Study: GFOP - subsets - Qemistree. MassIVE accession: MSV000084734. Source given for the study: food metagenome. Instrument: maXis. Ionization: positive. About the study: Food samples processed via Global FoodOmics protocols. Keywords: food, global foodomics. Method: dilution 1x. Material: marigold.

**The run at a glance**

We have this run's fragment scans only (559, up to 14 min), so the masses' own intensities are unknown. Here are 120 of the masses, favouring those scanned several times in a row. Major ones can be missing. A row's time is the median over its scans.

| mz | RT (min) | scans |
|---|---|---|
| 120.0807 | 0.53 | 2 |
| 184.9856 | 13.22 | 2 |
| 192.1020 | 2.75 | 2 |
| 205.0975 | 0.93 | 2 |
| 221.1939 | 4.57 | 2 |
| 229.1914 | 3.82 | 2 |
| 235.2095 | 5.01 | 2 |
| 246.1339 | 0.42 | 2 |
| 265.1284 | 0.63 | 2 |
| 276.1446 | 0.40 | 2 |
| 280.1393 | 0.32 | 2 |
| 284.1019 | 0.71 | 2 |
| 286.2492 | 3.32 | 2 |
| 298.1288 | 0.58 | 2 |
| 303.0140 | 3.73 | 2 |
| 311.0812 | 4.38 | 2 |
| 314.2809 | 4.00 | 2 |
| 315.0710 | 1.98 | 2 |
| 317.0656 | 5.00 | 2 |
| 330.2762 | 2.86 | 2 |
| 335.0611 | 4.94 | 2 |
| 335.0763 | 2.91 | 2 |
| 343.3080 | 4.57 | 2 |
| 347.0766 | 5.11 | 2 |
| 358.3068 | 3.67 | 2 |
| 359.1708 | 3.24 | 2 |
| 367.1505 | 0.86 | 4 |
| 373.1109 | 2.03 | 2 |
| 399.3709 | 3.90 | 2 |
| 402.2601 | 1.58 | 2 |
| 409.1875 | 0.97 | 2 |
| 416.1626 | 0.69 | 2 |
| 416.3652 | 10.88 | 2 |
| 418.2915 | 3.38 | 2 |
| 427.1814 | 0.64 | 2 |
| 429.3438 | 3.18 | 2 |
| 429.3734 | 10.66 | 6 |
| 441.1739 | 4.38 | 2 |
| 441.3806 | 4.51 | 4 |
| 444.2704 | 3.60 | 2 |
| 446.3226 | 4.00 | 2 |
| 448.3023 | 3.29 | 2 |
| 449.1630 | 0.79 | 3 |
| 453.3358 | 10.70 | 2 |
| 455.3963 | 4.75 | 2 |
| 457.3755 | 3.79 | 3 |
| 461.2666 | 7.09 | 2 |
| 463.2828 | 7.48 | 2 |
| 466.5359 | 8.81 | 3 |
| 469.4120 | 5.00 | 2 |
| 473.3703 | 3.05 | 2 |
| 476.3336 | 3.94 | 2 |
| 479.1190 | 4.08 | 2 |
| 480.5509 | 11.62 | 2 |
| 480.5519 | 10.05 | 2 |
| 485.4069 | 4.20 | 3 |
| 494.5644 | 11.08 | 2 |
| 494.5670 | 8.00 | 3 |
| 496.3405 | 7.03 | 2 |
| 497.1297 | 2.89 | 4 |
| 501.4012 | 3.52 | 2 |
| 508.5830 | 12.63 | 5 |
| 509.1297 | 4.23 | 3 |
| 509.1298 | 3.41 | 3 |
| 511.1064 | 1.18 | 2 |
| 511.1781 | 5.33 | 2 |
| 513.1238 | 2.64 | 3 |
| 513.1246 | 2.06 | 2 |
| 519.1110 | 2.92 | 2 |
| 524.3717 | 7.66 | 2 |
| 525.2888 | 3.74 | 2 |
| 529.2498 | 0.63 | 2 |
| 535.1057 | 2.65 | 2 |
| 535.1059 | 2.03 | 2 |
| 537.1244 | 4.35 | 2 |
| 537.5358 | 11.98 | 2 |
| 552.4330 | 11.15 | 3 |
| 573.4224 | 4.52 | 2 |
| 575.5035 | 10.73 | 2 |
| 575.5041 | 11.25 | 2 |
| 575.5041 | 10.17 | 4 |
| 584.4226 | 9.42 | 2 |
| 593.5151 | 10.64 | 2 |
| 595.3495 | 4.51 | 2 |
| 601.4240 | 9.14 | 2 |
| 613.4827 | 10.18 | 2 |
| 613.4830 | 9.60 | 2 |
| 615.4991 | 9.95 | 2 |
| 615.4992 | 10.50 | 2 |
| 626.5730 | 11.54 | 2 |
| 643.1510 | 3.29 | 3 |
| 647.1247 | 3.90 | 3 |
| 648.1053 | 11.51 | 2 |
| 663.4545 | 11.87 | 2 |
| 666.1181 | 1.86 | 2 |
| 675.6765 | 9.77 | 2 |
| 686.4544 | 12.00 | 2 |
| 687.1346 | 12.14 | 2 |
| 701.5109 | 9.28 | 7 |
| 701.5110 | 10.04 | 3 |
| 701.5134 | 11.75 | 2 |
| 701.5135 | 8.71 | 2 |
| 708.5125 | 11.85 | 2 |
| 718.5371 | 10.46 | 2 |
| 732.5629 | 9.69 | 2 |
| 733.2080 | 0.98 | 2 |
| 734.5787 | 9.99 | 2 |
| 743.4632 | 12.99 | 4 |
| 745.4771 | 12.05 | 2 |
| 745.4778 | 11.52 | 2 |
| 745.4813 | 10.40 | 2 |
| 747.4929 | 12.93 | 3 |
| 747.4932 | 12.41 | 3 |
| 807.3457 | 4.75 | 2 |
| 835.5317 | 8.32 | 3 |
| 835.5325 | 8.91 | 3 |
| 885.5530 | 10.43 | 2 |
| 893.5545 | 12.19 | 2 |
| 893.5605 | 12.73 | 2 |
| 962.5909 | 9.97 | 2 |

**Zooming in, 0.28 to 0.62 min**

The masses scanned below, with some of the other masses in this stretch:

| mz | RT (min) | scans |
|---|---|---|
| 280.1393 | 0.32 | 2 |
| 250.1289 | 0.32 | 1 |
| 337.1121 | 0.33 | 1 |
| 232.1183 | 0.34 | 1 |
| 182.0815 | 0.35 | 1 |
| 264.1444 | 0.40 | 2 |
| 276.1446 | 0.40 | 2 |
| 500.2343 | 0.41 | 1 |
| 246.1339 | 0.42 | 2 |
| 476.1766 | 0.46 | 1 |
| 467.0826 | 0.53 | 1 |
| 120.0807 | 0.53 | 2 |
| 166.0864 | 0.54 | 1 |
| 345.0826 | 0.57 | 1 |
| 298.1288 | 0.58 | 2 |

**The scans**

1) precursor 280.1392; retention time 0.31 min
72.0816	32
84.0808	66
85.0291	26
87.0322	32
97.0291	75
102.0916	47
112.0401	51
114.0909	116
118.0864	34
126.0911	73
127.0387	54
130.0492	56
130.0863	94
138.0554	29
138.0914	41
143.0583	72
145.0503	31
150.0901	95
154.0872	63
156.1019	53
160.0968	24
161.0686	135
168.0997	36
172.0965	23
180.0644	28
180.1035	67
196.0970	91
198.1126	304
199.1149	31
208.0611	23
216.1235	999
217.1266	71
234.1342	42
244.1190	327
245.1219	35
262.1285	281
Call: C11H22NO7+; most likely C11H21NO7 as [M+H]+. No structure assigned. (p = 0.99).
Candidates for C11H21NO7 [M+H]+, with the chance of each: CC(C)C(NCC(=O)C(O)C(O)C(O)CO)C(=O)O (0.22) | N-(1-Deoxy-1-fructosyl)valine, CC(C)C(NCC1(O)OC(CO)C(O)C1O)C(=O)O (0.20) | N-(1-deoxy-fructopyranos-1-yl)-valine betaine, CC(C)C(NCC1(O)OCC(O)C(O)C1O)C(=O)O (0.19) | CC(C)C(NC(C=O)C(O)C(O)C(O)CO)C(=O)O (0.08) | not listed (0.31)
Peaks: 84.0808 C5H10N+ | 97.0291 C5H5O2+ | 102.0916 C5H12NO+ | 112.0401 C5H6NO2+ | 114.0909 C6H12NO+ | 126.0911 C7H12NO+ | 127.0387 C6H7O3+ | 130.0492 C5H8NO3+ | 130.0863 C6H12NO2+ | 138.0914 C8H12NO+ | 156.1019 C8H14NO2+ | 196.0970 C10H14NO3+ | 198.1126 C10H16NO3+ | 216.1235 C10H18NO4+ loss of CH2O2 + H2O | 234.1342 C10H20NO5+ loss of CH2O2 | 262.1285 C11H20NO6+ loss of H2O

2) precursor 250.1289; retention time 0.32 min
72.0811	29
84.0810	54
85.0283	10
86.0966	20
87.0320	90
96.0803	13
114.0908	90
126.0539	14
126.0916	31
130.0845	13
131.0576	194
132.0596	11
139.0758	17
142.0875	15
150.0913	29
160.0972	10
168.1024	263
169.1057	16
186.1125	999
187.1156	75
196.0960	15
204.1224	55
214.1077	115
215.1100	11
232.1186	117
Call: C10H20NO6+; most likely C10H19NO6 as [M+H]+. No structure assigned. (p = 0.99).
Candidates for C10H19NO6 [M+H]+, with the chance of each: CC(C)C(NCC(=O)C(O)C(O)CO)C(=O)O (0.30) | O=C(O)CCCCNCC1(O)OCC(O)C1O (0.08) | not listed (0.62)
Peaks: 84.0810 C5H10N+ | 114.0908 C6H12NO+ | 168.1024 C9H14NO2+ | 186.1125 C9H16NO3+ loss of CH2O2 + H2O | 204.1224 C9H18NO4+ loss of CH2O2 | 214.1077 C10H16NO4+ loss of 2 H2O | 232.1186 C10H18NO5+ loss of H2O

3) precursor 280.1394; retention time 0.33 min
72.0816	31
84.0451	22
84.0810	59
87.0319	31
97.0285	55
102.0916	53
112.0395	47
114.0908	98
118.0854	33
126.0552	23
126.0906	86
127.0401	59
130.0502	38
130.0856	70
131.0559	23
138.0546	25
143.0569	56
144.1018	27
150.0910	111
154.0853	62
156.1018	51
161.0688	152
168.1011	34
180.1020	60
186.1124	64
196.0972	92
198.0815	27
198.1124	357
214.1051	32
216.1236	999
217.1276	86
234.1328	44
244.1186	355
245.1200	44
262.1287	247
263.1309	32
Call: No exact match. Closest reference: a known compound, CC(C)CC(NC(C=O)C(O)C(O)C(O)CO)C(=O)O ([M+H]+ 294.1547), shifted by -14.0157 (-CH2). Formula C11H21NO7, [M+H]+. The link is tentative.
Peaks: 72.0816 C4H10N+ | 84.0451 C4H6NO+ | 97.0285 C5H5O2+ | 114.0908 C6H12NO+ | 118.0854 C5H12NO2+ | 126.0906 C7H12NO+ | 130.0502 C5H8NO3+ | 144.1018 C7H14NO2+ | 150.0910 C9H12NO+ | 156.1018 C8H14NO2+ | 168.1011 C9H14NO2+ | 180.1020 C10H14NO2+ | 186.1124 C9H16NO3+ loss of C2H6O4 | 196.0972 C10H14NO3+ | 198.1124 C10H16NO3+ | 216.1236 C10H18NO4+ loss of CH2O2 + H2O | 234.1328 C10H20NO5+ loss of CH2O2 | 244.1186 C11H18NO5+ loss of 2 H2O | 262.1287 C11H20NO6+ loss of H2O

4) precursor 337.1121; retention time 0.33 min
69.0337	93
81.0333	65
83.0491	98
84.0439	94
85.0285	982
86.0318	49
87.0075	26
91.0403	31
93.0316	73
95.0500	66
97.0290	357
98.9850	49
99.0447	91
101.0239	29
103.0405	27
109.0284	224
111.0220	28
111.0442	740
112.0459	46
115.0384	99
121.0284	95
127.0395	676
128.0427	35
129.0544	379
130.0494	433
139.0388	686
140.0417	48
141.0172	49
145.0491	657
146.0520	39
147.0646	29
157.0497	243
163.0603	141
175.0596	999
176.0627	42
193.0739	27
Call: The ion is C13H21O10+. (p = 1.00).
Peaks: 69.0337 C4H5O+ | 81.0333 C5H5O+ | 83.0491 C5H7O+ | 85.0285 C4H5O2+ | 95.0500 C6H7O+ | 97.0290 C5H5O2+ | 99.0447 C5H7O2+ | 109.0284 C6H5O2+ | 111.0442 C6H7O2+ | 115.0384 C5H7O3+ | 121.0284 C7H5O2+ | 127.0395 C6H7O3+ | 129.0544 C6H9O3+ | 139.0388 C7H7O3+ | 141.0172 C6H5O4+ | 145.0491 C6H9O4+ | 157.0497 C7H9O4+ | 163.0603 C6H11O5+ | 175.0596 C7H11O5+

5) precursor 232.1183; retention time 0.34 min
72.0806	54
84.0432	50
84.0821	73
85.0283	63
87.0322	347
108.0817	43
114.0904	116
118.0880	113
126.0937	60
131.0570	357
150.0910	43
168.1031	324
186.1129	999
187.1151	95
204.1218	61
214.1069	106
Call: Appears at about the same time as scan 2, and together they fit one molecule, C10H19NO6, as [M+H]+ there and [M+H-H2O]+ here. So this ion is probably C10H18NO5+.
Candidates for C10H19NO6 [M+H-H2O]+, with the chance of each: CC(C)C(NCC(=O)C(O)C(O)CO)C(=O)O (0.14) | CC(C)C(NCC1(O)OCC(O)C1O)C(=O)O (in silico) (0.04) | not listed (0.82)
Peaks: 72.0806 C4H10N+ | 85.0283 C4H5O2+ | 114.0904 C6H12NO+ | 150.0910 C9H12NO+ | 186.1129 C9H16NO3+ loss of CH2O2 | 214.1069 C10H16NO4+ loss of H2O

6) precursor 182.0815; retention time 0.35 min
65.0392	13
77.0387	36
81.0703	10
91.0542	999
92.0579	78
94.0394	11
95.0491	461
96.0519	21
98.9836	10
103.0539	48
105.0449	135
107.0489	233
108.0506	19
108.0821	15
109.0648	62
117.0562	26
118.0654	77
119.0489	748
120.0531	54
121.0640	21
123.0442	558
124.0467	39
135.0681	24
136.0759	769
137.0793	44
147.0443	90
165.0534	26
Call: C9H11NO3, seen as [M+H]+. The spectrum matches Tyrosine, c1(CC(N)C(=O)O)ccc(O)cc1 (MSI level 2).
Peaks: 65.0392 C5H5+ | 77.0387 C6H5+ phenyl | 81.0703 C6H9+ | 91.0542 C7H7+ benzyl/tropylium | 95.0491 C6H7O+ (*c1ccc(O)cc1) | 103.0539 C8H7+ loss of CH5NO3 | 107.0489 C7H7O+ hydroxybenzyl | 109.0648 C7H9O+ (*Cc1ccc(O)cc1) | 118.0654 C8H8N+ loss of CH2O2 + H2O | 119.0489 C8H7O+ loss of CH5NO2 | 121.0640 C8H9O+ loss of CH3NO2 | 123.0442 C7H7O2+ loss of C2H5NO | 136.0759 C8H10NO+ tyrosine immonium | 147.0443 C9H7O2+ loss of H2O + NH3

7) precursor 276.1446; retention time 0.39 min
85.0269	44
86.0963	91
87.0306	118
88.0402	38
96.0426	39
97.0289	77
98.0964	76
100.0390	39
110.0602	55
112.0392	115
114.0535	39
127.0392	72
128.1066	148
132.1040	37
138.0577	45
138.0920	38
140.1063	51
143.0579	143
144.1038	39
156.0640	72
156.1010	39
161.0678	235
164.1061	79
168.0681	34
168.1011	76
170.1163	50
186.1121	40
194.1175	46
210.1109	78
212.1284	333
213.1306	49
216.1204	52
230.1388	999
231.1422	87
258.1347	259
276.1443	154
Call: The ion is C12H22NO6+. (p = 1.00).
Peaks: 86.0963 C5H12N+ | 97.0289 C5H5O2+ | 98.0964 C6H12N+ | 110.0602 C6H8NO+ | 112.0392 C5H6NO2+ | 127.0392 C6H7O3+ | 128.1066 C7H14NO+ | 140.1063 C8H14NO+ | 164.1061 C10H14NO+ | 168.1011 C9H14NO2+ | 186.1121 C9H16NO3+ loss of C3H6O3 | 194.1175 C11H16NO2+ | 212.1284 C11H18NO3+ loss of CH2O2 + H2O | 230.1388 C11H20NO4+ loss of CH2O2 | 276.1443 precursor

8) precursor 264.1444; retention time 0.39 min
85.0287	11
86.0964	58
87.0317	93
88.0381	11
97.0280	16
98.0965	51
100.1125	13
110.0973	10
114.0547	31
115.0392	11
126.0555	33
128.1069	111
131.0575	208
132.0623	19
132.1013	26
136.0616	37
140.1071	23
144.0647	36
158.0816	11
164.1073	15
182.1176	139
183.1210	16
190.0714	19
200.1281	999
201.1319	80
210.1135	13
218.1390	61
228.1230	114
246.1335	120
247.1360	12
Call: Level 3: related to the [M+H]+ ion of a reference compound, CC(C)(C)C(N)C(=O)OCC(=O)C(O)C(O)C(O)CO, with -CH2O (-30.0106 Da). Likely C11H21NO6, observed as [M+H]+. Treat the relationship as a lead only.
Peaks: 85.0287 C4H5O2+ | 86.0964 C5H12N+ | 97.0280 C5H5O2+ | 98.0965 C6H12N+ | 126.0555 C6H8NO2+ | 128.1069 C7H14NO+ | 132.1013 C6H14NO2+ | 140.1071 C8H14NO+ | 164.1073 C10H14NO+ | 182.1176 C10H16NO2+ | 200.1281 C10H18NO3+ loss of CH2O2 + H2O | 218.1390 C10H20NO4+ loss of CH2O2 | 228.1230 C11H18NO4+ loss of 2 H2O | 246.1335 C11H20NO5+ loss of H2O

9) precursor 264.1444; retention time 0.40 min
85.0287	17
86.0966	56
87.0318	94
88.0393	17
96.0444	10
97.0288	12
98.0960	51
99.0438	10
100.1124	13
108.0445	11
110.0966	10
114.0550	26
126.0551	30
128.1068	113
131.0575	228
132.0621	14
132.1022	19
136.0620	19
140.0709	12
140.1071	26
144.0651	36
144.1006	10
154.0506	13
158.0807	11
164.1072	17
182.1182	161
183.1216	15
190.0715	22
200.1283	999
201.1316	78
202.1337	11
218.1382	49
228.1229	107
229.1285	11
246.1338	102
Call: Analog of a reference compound (CC(C)(C)C(N)C(=O)OCC(=O)C(O)C(O)C(O)CO); mass difference -30.0106, -CH2O. Formula C11H21NO6, [M+H]+. The formula is firmer than the structure.
Peaks: 85.0287 C4H5O2+ | 86.0966 C5H12N+ | 97.0288 C5H5O2+ | 98.0960 C6H12N+ | 126.0551 C6H8NO2+ | 128.1068 C7H14NO+ | 132.1022 C6H14NO2+ | 140.1071 C8H14NO+ | 164.1072 C10H14NO+ | 182.1182 C10H16NO2+ | 200.1283 C10H18NO3+ loss of CH2O2 + H2O | 218.1382 C10H20NO4+ loss of CH2O2 | 228.1229 C11H18NO4+ loss of 2 H2O | 246.1338 C11H20NO5+ loss of H2O

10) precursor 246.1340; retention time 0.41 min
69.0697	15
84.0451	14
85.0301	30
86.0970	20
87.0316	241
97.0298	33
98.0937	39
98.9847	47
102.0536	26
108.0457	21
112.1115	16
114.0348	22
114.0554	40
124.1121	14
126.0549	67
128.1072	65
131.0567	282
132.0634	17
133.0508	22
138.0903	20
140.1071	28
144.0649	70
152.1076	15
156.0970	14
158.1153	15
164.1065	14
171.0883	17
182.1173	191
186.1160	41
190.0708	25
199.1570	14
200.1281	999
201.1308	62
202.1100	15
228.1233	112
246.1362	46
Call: Elutes with scan 8, and together they fit one molecule, C11H21NO6, as [M+H]+ there and [M+H-H2O]+ here. That would make the ion C11H20NO5+.
Candidates for C11H19NO5 [M+H]+, with the chance of each: CC(C)CC(C(=O)O)N1CC(O)CC1C(=O)O (0.12) | not listed (0.88)
Peaks: 126.0549 C6H8NO2+ | 128.1072 C7H14NO+ | 144.0649 C6H10NO3+ | 182.1173 C10H16NO2+ loss of CH2O2 + H2O | 200.1281 C10H18NO3+ loss of CH2O2 | 228.1233 C11H18NO4+ loss of H2O | 246.1362 precursor

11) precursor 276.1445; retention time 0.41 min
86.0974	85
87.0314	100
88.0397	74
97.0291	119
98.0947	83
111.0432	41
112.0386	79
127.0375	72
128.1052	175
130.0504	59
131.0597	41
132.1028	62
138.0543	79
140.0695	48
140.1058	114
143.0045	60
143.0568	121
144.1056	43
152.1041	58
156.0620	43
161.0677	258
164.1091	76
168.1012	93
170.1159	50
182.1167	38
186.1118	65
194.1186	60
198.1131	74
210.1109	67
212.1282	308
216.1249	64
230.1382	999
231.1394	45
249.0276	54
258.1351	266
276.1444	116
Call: The ion is C12H22NO6+. (p = 1.00).
Candidates for C12H23NO7 [M+H-H2O]+, with the chance of each: CC(C)CC(NCC(=O)C(O)C(O)C(O)CO)C(=O)O (0.18) | CC(C)CC(NC(C=O)C(O)C(O)C(O)CO)C(=O)O (0.16) | not listed (0.66)
Peaks: 86.0974 C5H12N+ | 88.0397 C3H6NO2+ | 97.0291 C5H5O2+ | 111.0432 C6H7O2+ | 112.0386 C5H6NO2+ | 130.0504 C5H8NO3+ | 132.1028 C6H14NO2+ | 138.0543 C7H8NO2+ | 140.0695 C7H10NO2+ | 168.1012 C9H14NO2+ | 186.1118 C9H16NO3+ loss of C3H6O3 | 198.1131 C10H16NO3+ loss of C2H6O3 | 212.1282 C11H18NO3+ loss of CH2O2 + H2O | 230.1382 C11H20NO4+ loss of CH2O2 | 276.1444 precursor

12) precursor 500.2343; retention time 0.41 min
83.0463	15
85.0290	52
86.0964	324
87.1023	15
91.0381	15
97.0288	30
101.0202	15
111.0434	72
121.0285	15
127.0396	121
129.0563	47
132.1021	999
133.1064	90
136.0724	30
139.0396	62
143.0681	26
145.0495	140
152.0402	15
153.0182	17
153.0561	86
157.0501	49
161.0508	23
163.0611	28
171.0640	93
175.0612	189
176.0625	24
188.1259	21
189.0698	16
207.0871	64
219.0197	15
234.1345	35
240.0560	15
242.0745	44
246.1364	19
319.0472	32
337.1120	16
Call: Best ion formula, uncertain: C20H38NO13+. (p = 0.55).
Peaks: 85.0290 C4H5O2+ | 86.0964 C5H12N+ | 111.0434 C6H7O2+ | 127.0396 C6H7O3+ | 132.1021 C6H14NO2+ | 139.0396 C7H7O3+ | 145.0495 C6H9O4+ | 157.0501 C7H9O4+ | 207.0871 C8H15O6+

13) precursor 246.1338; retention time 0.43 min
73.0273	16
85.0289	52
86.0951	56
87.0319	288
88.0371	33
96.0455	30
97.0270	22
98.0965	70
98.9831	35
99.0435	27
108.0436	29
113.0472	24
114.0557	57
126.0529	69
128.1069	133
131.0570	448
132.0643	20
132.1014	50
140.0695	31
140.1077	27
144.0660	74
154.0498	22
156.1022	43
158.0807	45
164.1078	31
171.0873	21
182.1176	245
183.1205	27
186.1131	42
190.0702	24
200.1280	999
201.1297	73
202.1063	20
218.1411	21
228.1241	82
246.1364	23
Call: Comes out with scan 8, and together they fit one molecule, C11H21NO6, as [M+H]+ there and [M+H-H2O]+ here. That would make the ion C11H20NO5+.
Candidates for C11H19NO5 [M+H]+, with the chance of each: CC(C)CC(C(=O)O)N1CC(O)CC1C(=O)O (0.12) | not listed (0.88)
Peaks: 85.0289 C4H5O2+ | 98.0965 C6H12N+ | 114.0557 C5H8NO2+ | 128.1069 C7H14NO+ | 132.1014 C6H14NO2+ | 144.0660 C6H10NO3+ | 156.1022 C8H14NO2+ loss of C3H6O3 | 158.0807 C7H12NO3+ loss of C4H8O2 | 182.1176 C10H16NO2+ loss of CH2O2 + H2O | 186.1131 C9H16NO3+ loss of C2H4O2 | 200.1280 C10H18NO3+ loss of CH2O2 | 246.1364 precursor

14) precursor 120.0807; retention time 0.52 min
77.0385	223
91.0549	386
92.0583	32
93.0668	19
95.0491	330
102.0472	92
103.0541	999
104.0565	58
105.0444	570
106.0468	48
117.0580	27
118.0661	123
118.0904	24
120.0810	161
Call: The ion is C8H10N+. Possibly formed in the source. (p = 1.00).
Peaks: 77.0385 C6H5+ loss of C2H5N | 91.0549 C7H7+ loss of CH3N | 103.0541 C8H7+ loss of NH3 | 120.0810 precursor

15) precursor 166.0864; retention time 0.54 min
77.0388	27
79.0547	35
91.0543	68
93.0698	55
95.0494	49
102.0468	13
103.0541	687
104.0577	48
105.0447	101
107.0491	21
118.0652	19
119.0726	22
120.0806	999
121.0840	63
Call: [M+H]+, C9H11NO2, C(N)(Cc1ccccc1)C(=O)O, Phenylalanine [level 2].
Peaks: 79.0547 C6H7+ (*c1ccccc1) | 91.0543 C7H7+ benzyl/tropylium | 93.0698 C7H9+ (*Cc1ccccc1) | 95.0494 C6H7O+ loss of C3H5NO | 103.0541 C8H7+ loss of CH5NO2 | 118.0652 C8H8N+ loss of CH4O2 | 120.0806 C8H10N+ phenylalanine immonium

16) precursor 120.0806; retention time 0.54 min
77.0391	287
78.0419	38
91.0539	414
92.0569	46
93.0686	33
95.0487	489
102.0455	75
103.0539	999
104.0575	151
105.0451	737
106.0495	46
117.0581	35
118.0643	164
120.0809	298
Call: The ion is C8H10N+. Possibly formed in the source. (p = 1.00).
Peaks: 77.0391 C6H5+ loss of C2H5N | 91.0539 C7H7+ loss of CH3N | 103.0539 C8H7+ loss of NH3 | 120.0809 precursor

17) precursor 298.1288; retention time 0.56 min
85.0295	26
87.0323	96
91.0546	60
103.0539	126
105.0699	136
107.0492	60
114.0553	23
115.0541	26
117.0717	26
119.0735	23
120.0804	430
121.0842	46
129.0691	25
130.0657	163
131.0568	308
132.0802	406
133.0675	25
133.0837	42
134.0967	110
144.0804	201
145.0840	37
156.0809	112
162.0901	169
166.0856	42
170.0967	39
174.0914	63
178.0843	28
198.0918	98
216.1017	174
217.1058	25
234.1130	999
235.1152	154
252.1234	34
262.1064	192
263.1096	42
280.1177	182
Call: C14H20NO6+; most likely C14H19NO6 as [M+H]+. No structure assigned. (p = 0.99). Likely class: Carboxylic acids and derivatives.
Candidates for C14H19NO6 [M+H]+, with the chance of each: O=C(O)C(Cc1ccccc1)NCC1(O)OCC(O)C1O (0.28) | O=CC(NC(Cc1ccccc1)C(=O)O)C(O)C(O)CO (in silico) (0.05) | O=C(O)C(Cc1ccccc1)N=CC(O)C(O)C(O)CO (in silico) (0.03) | not listed (0.64)
Peaks: 91.0546 C7H7+ | 103.0539 C8H7+ | 105.0699 C8H9+ | 107.0492 C7H7O+ | 120.0804 C8H10N+ | 130.0657 C9H8N+ | 132.0802 C9H10N+ | 134.0967 C9H12N+ | 144.0804 C10H10N+ | 156.0809 C11H10N+ | 166.0856 C9H12NO2+ | 174.0914 C11H12NO+ | 198.0918 C13H12NO+ | 216.1017 C13H14NO2+ | 234.1130 C13H16NO3+ loss of CH2O2 + H2O | 262.1064 C14H16NO4+ loss of 2 H2O | 280.1177 C14H18NO5+ loss of H2O

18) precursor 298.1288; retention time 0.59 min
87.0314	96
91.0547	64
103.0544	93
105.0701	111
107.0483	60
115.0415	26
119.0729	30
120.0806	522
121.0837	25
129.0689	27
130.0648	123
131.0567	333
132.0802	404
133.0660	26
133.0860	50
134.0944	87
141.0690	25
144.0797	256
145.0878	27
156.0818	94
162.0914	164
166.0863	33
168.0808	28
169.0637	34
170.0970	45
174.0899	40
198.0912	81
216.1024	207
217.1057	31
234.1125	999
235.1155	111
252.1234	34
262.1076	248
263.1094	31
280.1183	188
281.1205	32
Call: C14H20NO6+; most likely C14H19NO6 as [M+H]+. No structure assigned. (p = 0.99). Likely class: Carboxylic acids and derivatives.
Candidates for C14H19NO6 [M+H]+, with the chance of each: O=C(O)C(Cc1ccccc1)NCC1(O)OCC(O)C1O (0.28) | O=CC(NC(Cc1ccccc1)C(=O)O)C(O)C(O)CO (in silico) (0.05) | O=C(O)C(Cc1ccccc1)N=CC(O)C(O)C(O)CO (in silico) (0.03) | not listed (0.64)
Peaks: 91.0547 C7H7+ | 103.0544 C8H7+ | 105.0701 C8H9+ | 107.0483 C7H7O+ | 120.0806 C8H10N+ | 130.0648 C9H8N+ | 132.0802 C9H10N+ | 144.0797 C10H10N+ | 162.0914 C10H12NO+ | 170.0970 C12H12N+ | 198.0912 C13H12NO+ | 216.1024 C13H14NO2+ | 234.1125 C13H16NO3+ loss of CH2O2 + H2O | 262.1076 C14H16NO4+ loss of 2 H2O | 280.1183 C14H18NO5+ loss of H2O

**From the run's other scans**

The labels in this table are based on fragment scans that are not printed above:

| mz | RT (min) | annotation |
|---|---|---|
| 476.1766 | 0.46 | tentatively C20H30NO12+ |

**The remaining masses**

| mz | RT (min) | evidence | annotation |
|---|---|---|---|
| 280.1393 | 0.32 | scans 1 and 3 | probably C11H21NO7 [M+H]+ |
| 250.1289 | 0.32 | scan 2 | probably C10H19NO6 [M+H]+ |
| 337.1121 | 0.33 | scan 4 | C13H21O10+ |
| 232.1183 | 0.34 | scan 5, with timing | probably [M+H-H2O]+ of the molecule that gives 250.1289 (C10H19NO6) |
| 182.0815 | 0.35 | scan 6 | putatively Tyrosine, C9H11NO3 [M+H]+ |
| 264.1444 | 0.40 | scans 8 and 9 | probably C11H21NO6 [M+H]+ |
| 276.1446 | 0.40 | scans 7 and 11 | C12H22NO6+ |
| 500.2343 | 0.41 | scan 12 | tentatively C20H38NO13+ |
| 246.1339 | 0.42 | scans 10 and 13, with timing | probably [M+H-H2O]+ of the molecule that gives 264.1444 (C11H21NO6) |
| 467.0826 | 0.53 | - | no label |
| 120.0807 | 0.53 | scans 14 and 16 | C8H10N+ |
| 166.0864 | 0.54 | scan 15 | putatively Phenylalanine, C9H11NO2 [M+H]+ |
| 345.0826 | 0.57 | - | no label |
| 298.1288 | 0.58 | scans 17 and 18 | probably C14H19NO6 [M+H]+ |

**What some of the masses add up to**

- At 0.32 min, 2 masses probably come from one molecule, C10H19NO6: 250.1289 [M+H]+ and 232.1183 [M+H-H2O]+.
- At 0.40 min, 2 masses probably come from one molecule, C11H21NO6: 264.1444 [M+H]+ and 246.1339 [M+H-H2O]+.